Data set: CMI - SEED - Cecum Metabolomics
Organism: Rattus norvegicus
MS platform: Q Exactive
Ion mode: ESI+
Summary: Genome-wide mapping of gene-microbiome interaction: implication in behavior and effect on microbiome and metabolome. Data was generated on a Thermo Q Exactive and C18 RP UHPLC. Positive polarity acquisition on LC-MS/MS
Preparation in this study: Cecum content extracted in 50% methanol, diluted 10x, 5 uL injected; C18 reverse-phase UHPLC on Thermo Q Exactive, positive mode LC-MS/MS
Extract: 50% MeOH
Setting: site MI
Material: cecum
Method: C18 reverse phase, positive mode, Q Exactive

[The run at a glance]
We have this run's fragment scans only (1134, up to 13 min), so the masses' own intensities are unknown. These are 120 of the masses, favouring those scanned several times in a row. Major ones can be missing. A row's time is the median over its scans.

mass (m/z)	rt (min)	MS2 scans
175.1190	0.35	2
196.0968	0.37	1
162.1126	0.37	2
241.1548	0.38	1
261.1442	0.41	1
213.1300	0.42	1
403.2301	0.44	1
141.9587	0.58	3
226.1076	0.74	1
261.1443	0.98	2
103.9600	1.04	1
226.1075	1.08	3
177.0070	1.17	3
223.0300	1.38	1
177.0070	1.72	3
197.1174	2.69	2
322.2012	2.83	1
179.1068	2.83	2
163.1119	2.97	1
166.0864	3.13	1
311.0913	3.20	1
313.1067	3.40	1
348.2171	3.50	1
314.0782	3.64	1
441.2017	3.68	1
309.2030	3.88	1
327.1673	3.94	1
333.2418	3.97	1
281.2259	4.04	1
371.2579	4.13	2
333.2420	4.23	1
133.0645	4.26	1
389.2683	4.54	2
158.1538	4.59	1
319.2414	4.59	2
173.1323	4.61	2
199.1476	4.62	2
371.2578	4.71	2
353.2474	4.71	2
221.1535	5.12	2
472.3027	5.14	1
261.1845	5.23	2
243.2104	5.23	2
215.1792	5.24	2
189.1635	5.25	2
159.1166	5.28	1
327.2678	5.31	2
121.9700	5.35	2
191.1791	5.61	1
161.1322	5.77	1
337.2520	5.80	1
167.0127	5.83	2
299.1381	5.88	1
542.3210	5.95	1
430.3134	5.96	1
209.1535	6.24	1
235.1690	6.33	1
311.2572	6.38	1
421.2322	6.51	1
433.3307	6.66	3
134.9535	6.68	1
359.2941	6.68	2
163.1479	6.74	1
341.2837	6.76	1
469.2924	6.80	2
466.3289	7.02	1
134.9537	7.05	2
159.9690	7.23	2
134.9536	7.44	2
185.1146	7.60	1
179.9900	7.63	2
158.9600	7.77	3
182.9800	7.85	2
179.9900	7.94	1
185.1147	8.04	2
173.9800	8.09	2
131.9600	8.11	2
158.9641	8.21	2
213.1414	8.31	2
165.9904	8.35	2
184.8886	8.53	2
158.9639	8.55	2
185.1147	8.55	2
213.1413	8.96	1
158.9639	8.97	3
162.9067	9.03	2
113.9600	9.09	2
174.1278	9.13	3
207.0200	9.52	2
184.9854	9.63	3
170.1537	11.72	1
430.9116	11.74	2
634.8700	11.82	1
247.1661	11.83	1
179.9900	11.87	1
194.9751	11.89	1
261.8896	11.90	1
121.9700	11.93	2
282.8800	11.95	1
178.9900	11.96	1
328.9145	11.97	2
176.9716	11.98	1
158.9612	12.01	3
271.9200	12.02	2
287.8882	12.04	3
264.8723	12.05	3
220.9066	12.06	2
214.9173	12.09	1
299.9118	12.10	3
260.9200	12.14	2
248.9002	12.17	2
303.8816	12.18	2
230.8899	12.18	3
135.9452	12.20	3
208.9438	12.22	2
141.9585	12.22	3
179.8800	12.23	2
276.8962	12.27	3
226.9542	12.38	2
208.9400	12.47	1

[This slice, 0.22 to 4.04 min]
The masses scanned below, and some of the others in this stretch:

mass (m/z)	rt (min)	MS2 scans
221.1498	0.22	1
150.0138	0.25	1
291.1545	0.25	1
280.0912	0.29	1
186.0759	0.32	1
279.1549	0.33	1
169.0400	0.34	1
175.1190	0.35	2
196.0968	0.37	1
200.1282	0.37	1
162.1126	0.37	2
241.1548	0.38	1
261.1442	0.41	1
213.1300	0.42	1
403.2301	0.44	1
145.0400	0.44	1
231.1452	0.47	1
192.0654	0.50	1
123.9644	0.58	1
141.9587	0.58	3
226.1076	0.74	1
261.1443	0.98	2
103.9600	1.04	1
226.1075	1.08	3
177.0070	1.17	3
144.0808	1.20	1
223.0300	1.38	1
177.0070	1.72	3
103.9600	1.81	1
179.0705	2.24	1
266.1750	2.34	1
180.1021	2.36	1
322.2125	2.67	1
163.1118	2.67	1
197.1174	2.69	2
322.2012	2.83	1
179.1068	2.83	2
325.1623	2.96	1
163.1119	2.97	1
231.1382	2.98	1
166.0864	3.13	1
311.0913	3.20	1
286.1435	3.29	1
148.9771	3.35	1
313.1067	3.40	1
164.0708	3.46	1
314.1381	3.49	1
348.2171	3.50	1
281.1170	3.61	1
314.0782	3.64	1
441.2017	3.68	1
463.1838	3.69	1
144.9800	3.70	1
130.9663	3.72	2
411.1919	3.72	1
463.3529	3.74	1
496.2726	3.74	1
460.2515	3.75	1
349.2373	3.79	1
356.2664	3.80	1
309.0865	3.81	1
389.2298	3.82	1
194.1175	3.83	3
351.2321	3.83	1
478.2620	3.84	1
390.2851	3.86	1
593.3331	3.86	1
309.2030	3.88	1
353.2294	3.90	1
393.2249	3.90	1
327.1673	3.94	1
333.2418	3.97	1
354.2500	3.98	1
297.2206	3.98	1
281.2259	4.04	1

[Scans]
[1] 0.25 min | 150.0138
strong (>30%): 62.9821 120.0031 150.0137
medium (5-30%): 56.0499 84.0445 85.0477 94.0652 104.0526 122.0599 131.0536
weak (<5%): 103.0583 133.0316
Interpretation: Losses from the precursor: CH2O to 120.0031.

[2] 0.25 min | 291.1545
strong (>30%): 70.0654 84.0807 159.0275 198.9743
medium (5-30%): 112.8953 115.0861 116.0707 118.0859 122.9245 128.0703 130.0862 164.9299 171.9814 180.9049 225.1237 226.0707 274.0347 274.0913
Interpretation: Ion formula C12H23N2O6+; adduct and structure open. This ion alone may not settle the call.

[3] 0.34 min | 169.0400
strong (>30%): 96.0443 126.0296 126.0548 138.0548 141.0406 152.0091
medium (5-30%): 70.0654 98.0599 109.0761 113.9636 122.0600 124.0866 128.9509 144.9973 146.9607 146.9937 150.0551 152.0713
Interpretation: Unassigned.

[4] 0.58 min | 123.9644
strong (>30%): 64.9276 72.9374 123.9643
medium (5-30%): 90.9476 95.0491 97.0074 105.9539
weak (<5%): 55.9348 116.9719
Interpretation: Reads as inorganic or metal-containing ion. Estimated probability 0.80.

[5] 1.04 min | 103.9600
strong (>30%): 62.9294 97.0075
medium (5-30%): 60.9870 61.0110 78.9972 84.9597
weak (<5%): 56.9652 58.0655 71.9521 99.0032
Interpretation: Reads as inorganic or metal-containing ion. Estimated probability 0.80.

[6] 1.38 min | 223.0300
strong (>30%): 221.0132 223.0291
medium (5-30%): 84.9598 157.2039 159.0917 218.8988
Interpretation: Best ion formula, uncertain: C11H8N2NaS+.

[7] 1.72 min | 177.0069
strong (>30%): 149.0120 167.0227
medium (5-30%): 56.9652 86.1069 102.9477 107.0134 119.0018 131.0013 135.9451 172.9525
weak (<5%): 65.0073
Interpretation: Reads as metal adduct ion. Estimated probability 0.88.

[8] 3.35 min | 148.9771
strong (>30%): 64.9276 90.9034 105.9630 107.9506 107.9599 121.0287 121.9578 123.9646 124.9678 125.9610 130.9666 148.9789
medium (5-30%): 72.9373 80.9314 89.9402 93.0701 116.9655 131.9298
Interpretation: Reads as inorganic or metal-containing ion. Estimated probability 0.80.

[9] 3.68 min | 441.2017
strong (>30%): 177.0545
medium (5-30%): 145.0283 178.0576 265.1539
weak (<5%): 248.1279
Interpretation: Level 2: Diferuloyl putrescine | C24H28N2O6 | [M+H]+ | C(CCNC(=O)C=Cc1ccc(O)c(OC)c1)CNC(=O)C=Cc1ccc(O)c(OC)c1.
Assigned peaks: 145.0283 C9H5O2+ | 177.0545 C10H9O3+ feruloyl acylium | 248.1279 C14H18NO3+ | 265.1539 C14H21N2O3+

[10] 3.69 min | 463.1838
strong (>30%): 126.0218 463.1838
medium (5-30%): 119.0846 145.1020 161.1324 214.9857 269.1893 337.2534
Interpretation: Elutes with scan 9, and the two masses fit one molecule, C24H28N2O6, as [M+H]+ there and [M+Na]+ here. Tentatively Diferuloyl putrescine, COc1cc(C=CC(=O)NCCCCNC(=O)C=Cc2ccc(O)c(OC)c2)ccc1O (C24H28N2O6, [M+Na]+). This ion alone may not settle the call. Estimated probability 0.52.
Assigned peaks: 119.0846 C9H11+ | 145.1020 C11H13+ | 161.1324 C12H17+ | 269.1893 C19H25O+ | 463.1838 C24H28N2NaO6+ precursor

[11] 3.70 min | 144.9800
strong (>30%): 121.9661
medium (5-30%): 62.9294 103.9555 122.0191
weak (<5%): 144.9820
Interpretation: Reads as inorganic or metal-containing ion. Estimated probability 0.80.

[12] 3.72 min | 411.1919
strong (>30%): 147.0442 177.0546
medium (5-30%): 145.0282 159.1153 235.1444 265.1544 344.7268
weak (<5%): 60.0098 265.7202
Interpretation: Likely COc1cc(C=CC(=O)NCCCCNC(=O)C=Cc2ccc(O)cc2)ccc1O (C23H26N2O5, [M+H]+). Estimated probability 0.71. Likely class: Cinnamic acids and derivatives.
Chance of each structure for C23H26N2O5 [M+H]+: COc1cc(C=CC(=O)NCCCCNC(=O)C=Cc2ccc(O)cc2)ccc1O: 0.71 | Coumaroyl feruloylputrescine, COc1cc(C=CC(=O)N(CCCCN)C(=O)C=Cc2ccc(O)cc2)ccc1O: 0.04 | something else: 0.25
Assigned peaks: 145.0282 C9H5O2+ | 147.0442 C9H7O2+ coumaroyl acylium | 177.0546 C10H9O3+ feruloyl acylium | 235.1444 C13H19N2O2+ | 265.1544 C14H21N2O3+

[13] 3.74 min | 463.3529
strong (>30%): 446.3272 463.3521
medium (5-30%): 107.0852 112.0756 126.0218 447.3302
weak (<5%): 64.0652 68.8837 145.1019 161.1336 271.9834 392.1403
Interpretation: Best ion formula, uncertain: C27H47N2O4+. Estimated probability 0.82.
Assigned peaks: 107.0852 C8H11+ | 112.0756 C6H10NO+ | 145.1019 C11H13+ | 446.3272 C27H44NO4+ | 463.3521 C27H47N2O4+ precursor

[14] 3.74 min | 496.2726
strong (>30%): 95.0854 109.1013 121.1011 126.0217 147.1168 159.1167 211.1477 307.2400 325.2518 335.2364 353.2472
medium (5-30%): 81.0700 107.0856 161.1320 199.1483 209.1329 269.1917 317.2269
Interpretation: C26H42NO6S+; most likely C26H41NO6S as [M+H]+. No structure assigned. Estimated probability 0.82. Likely class: Steroids and steroid derivatives.
Chance of each structure for C26H41NO6S [M+H]+: CC(=CCC(=O)NCCS(=O)(=O)O)C1CCC2C3C(=O)CC4CC(O)CCC4(C)C3CCC12C (in silico): 0.09 | CC(CCC(=O)NCCS(=O)(=O)O)C1CCC2C3CCC4CC(O)CCC4(C)C3=CC(=O)C12C (in silico): 0.06 | something else: 0.85
Assigned peaks: 81.0700 C6H9+ | 95.0854 C7H11+ | 107.0856 C8H11+ | 109.1013 C8H13+ | 121.1011 C9H13+ | 126.0217 C2H8NO3S+ | 147.1168 C11H15+ | 159.1167 C12H15+ | 161.1320 C12H17+ | 199.1483 C15H19+ | 209.1329 C16H17+ | 211.1477 C16H19+ | 317.2269 C24H29+ | 325.2518 C23H33O+ | 335.2364 C24H31O+ | 353.2472 C24H33O2+

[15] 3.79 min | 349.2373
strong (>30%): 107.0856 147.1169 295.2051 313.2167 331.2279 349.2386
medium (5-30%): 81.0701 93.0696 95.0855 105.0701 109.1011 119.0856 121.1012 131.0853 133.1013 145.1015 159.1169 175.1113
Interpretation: Ion formula C21H33O4+; adduct and structure open. Estimated probability 1.00.
Assigned peaks: 81.0701 C6H9+ | 93.0696 C7H9+ | 95.0855 C7H11+ | 105.0701 C8H9+ | 107.0856 C8H11+ | 109.1011 C8H13+ | 119.0856 C9H11+ | 121.1012 C9H13+ | 131.0853 C10H11+ | 133.1013 C10H13+ | 145.1015 C11H13+ | 147.1169 C11H15+ | 159.1169 C12H15+ | 175.1113 C12H15O+ | 295.2051 C21H27O+ | 313.2167 C21H29O2+ | 349.2386 C21H33O4+ precursor

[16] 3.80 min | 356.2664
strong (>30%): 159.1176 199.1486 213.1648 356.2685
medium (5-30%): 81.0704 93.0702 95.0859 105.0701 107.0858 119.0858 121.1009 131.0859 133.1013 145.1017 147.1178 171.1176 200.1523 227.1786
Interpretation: Ion formula C24H35O2+; adduct and structure open. What was isolated is the M+1 isotope of that ion. Estimated probability 0.90.

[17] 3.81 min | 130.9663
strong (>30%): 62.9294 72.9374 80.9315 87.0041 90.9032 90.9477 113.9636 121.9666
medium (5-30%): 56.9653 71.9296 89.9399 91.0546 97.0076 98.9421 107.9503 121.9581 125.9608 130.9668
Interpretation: Reads as inorganic or metal-containing ion. Estimated probability 0.80.

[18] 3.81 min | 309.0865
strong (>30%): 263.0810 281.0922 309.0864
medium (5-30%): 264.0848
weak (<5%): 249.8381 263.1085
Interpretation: Likely Flazin, O=C(O)c1cc2c([nH]c3ccccc32)c(-c2ccc(CO)o2)n1 (C17H12N2O4, [M+H]+). Estimated probability 0.74.
Chance of each structure for C17H12N2O4 [M+H]+: Flazin, O=C(O)c1cc2c([nH]c3ccccc32)c(-c2ccc(CO)o2)n1: 0.74 | something else: 0.26
Assigned peaks: 263.0810 C16H11N2O2+ | 281.0922 C16H13N2O3+ | 309.0864 C17H13N2O4+ precursor

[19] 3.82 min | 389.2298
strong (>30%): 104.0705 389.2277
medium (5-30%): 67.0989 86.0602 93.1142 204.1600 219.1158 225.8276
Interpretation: Best ion formula, uncertain: C21H34NaO5+. A better scan would help confirm this. Much of the strong signal is not assigned to this ion.

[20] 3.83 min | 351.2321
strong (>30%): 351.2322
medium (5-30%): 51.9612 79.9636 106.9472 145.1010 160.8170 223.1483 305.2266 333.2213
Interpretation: Best ion formula, uncertain: C24H31O2+. Estimated probability 0.82.
Chance of each structure: CCC12CCC3C4CCC(=O)C=C4C4CC4C3C1C1CC1C21C=CCO1 as [M+H]+: 0.11 | CCC1CC2=CC(=O)CCC2C2CCC3(C)C(C4CC4C34CCC(=O)O4)C12 as [M+H-H2O]+: 0.06 | CC12CCC(=O)C=C1C1(CC1)CC1C3=CCC4(C)CCC(=O)C34CCC12 as [M+H]+: 0.04 | something else: 0.79
Assigned peaks: 145.1010 C11H13+ | 223.1483 C17H19+ | 305.2266 C23H29+ | 333.2213 C24H29O+ | 351.2322 C24H31O2+ precursor

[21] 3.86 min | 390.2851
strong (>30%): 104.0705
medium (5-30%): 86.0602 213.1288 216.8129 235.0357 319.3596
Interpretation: Best ion formula, uncertain: C20H40NO6+. A better scan would help confirm this. Estimated probability 0.81.
Assigned peaks: 86.0602 C4H8NO+ | 104.0705 C4H10NO2+

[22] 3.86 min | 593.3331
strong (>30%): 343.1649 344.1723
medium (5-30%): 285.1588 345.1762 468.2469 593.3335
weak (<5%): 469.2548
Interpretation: C33H45N4O6+; most likely C33H44N4O6 as [M+H]+. No structure assigned. Estimated probability 0.74. Likely class: Tetrapyrroles and derivatives.
Chance of each structure for C33H44N4O6 [M+H]+: CCC1=C(C)C(Cc2[nH]c(C=C3N=C(CC4NC(=O)C(C)C4CC)C(C)=C3CCC(=O)O)c(CCC(=O)O)c2C)NC1=O (in silico): 0.16 | something else: 0.84
Assigned peaks: 285.1588 C17H21N2O2+ | 343.1649 C19H23N2O4+ | 344.1723 C19H24N2O4+• | 593.3335 C33H45N4O6+ precursor

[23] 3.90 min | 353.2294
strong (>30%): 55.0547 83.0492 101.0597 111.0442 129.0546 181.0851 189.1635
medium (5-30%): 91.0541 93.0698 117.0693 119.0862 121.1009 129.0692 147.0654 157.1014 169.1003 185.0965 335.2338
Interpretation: Low-mass fragments fit 157.1014 C12H13+, 147.0654 C6H11O4+, 129.0692 C10H9+, 129.0546 C6H9O3+, 121.1009 C9H13+, 117.0693 C9H9+, 111.0442 C6H7O2+, 101.0597 C5H9O2+, 93.0698 C7H9+, 91.0541 C7H7+, 83.0492 C5H7O+, 55.0547 C4H7+. Candidate ion formulas, none certain: C18H34NaO5+, score 0.12.

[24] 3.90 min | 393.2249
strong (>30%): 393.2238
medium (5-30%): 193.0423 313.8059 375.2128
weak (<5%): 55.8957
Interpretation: C20H34NaO6+; most likely C20H34O6 as [M+Na]+. No structure assigned. Estimated probability 0.71.
Chance of each structure for C20H34O6 [M+Na]+: grayanotoxin III, CC1(O)CC23CC(O)C4(O)C(CC(O)C4(C)C)C(C)(O)C2CCC1C3O: 0.23 | Kalmanol, CC1(O)CC2(O)CC(O)C3(O)C(CC(O)C3(C)C)C(C)(O)C3CCC1C32: 0.11 | something else: 0.66
Assigned peaks: 375.2128 C20H32NaO5+ | 393.2238 C20H34NaO6+ precursor

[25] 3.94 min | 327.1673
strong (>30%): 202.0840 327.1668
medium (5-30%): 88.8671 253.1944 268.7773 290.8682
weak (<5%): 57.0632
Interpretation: C17H24N2NaO3+; most likely C17H24N2O3 as [M+Na]+. No structure assigned. Estimated probability 0.86.
Assigned peaks: 202.0840 C10H13NNaO2+ | 327.1668 C17H24N2NaO3+ precursor

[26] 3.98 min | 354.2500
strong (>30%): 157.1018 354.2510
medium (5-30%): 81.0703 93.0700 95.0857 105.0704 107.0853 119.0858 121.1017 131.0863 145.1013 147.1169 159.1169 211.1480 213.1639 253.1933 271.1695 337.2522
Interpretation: Low-mass fragments fit 159.1169 C12H15+, 147.1169 C11H15+, 145.1013 C11H13+, 121.1017 C9H13+, 119.0858 C9H11+, 107.0853 C8H11+, 105.0704 C8H9+, 95.0857 C7H11+, 93.0700 C7H9+, 81.0703 C6H9+.

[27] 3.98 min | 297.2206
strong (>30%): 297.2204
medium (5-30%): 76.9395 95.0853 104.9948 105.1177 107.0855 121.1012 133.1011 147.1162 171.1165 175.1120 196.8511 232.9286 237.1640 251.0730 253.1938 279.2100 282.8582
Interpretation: Best ion formula, uncertain: C21H29O+. Estimated probability 0.84.
Chance of each structure: CC=C1CCC2C3CC=C4C=CCCC4(C)C3C(=O)CC12C as [M+H]+: 0.18 | CC(=O)C1=CCC2C3=CC=C4CCCCC4(C)C3CCC12C as [M+H]+: 0.10 | 16-Dehydropregnenolone, CC(=O)C1=CCC2C3CC=C4CC(O)CCC4(C)C3CCC12C as [M+H-H2O]+: 0.10 | CC(=O)C1=CCC2C3CCC4=CCCCC4(C)C3=CCC12C as [M+H]+: 0.09 | something else: 0.53
Assigned peaks: 95.0853 C7H11+ | 107.0855 C8H11+ | 121.1012 C9H13+ | 133.1011 C10H13+ | 147.1162 C11H15+ | 171.1165 C13H15+ | 175.1120 C12H15O+ | 237.1640 C18H21+ | 279.2100 C21H27+ | 297.2204 C21H29O+ precursor

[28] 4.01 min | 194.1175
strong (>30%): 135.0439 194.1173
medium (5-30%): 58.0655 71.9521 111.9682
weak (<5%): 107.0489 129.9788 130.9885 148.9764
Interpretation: C11H16NO2+; most likely C11H16NO2 as [M]+. No structure assigned. A better scan would help confirm this. Estimated probability 0.76.
Chance of each structure for C11H16NO2 [M]+: (4-carboxyphenyl)methyl-trimethylazanium, C[N+](C)(C)Cc1ccc(C(=O)O)cc1: 0.43 | (3-carboxyphenyl)methyl-trimethylazanium, C[N+](C)(C)Cc1cccc(C(=O)O)c1: 0.03 | something else: 0.54
Assigned peaks: 58.0655 C3H8N+ | 135.0439 C8H7O2+ | 194.1173 C11H16NO2+ precursor

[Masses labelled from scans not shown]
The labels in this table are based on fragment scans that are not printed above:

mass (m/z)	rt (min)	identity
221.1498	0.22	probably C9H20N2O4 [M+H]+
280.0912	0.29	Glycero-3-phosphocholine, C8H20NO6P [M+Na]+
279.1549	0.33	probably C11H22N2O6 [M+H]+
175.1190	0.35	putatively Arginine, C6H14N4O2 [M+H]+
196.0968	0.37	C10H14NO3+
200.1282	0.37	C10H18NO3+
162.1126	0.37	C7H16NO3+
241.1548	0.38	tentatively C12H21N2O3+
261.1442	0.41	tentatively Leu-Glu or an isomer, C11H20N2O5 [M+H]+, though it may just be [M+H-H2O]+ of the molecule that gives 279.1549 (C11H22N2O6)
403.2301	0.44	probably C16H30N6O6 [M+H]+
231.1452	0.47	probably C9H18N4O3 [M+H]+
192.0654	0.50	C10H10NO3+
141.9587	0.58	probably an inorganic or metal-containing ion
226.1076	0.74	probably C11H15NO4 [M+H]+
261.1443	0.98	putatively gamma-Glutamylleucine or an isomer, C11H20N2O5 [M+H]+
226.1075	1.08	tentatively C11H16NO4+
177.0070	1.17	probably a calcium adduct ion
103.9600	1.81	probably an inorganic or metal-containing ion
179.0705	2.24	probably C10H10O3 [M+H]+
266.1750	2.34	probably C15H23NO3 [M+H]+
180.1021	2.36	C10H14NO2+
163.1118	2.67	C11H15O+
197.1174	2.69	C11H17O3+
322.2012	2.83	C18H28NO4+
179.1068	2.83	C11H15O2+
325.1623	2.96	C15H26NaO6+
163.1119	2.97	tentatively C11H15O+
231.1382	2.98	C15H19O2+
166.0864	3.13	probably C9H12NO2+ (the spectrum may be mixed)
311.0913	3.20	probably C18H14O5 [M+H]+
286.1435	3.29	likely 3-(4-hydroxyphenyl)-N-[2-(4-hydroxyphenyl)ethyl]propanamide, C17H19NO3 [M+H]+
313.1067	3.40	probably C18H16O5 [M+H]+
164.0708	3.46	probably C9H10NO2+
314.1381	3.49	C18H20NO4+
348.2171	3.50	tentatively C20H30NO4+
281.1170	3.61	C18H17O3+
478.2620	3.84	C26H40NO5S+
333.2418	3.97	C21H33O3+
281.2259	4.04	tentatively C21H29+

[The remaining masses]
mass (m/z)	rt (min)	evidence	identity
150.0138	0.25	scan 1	unlabelled
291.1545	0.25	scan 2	probably C12H23N2O6+
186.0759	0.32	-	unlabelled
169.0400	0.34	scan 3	unlabelled
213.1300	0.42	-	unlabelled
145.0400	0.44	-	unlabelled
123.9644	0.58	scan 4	probably an inorganic or metal-containing ion
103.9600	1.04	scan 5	probably an inorganic or metal-containing ion
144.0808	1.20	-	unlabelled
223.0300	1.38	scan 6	tentatively C11H8N2NaS+
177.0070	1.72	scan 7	probably a metal adduct ion
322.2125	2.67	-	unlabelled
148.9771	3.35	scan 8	probably an inorganic or metal-containing ion
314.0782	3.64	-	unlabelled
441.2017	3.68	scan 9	putatively Diferuloyl putrescine, C24H28N2O6 [M+H]+
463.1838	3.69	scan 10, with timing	probably [M+Na]+ of the molecule that gives 441.2017 (putatively Diferuloyl putrescine)
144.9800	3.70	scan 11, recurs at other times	probably an inorganic or metal-containing ion (perhaps background, or a peak's tail)
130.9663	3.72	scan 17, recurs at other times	probably an inorganic or metal-containing ion (perhaps background, or a peak's tail)
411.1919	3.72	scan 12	likely COc1cc(C=CC(=O)NCCCCNC(=O)C=Cc2ccc(O)cc2)ccc1O, C23H26N2O5 [M+H]+
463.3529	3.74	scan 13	tentatively C27H47N2O4+
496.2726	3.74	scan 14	probably C26H41NO6S [M+H]+
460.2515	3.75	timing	probably [M+H-2H2O]+ of the molecule that gives 496.2726 (C26H41NO6S)
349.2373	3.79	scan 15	C21H33O4+
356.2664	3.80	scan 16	perhaps an isotope peak of C24H35O2+
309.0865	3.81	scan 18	likely Flazin, C17H12N2O4 [M+H]+
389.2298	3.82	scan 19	tentatively C21H34NaO5+ (the spectrum may be mixed)
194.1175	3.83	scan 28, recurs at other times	probably C11H16NO2 [M]+ (perhaps background, or a peak's tail)
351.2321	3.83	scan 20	tentatively C24H31O2+
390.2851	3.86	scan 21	tentatively C20H40NO6+
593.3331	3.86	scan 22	probably C33H44N4O6 [M+H]+
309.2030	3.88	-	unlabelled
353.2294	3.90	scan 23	unlabelled
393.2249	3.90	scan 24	probably C20H34O6 [M+Na]+
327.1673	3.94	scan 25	probably C17H24N2O3 [M+Na]+
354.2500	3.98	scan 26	unlabelled
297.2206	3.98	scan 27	tentatively C21H29O+

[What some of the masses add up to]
- At 3.68 min, 2 masses probably come from one molecule, putatively Diferuloyl putrescine (C24H28N2O6): 441.2017 [M+H]+ and 463.1838 [M+Na]+.
- At 3.74 min, 2 masses probably come from one molecule, C26H41NO6S: 496.2726 [M+H]+ and 460.2515 [M+H-2H2O]+.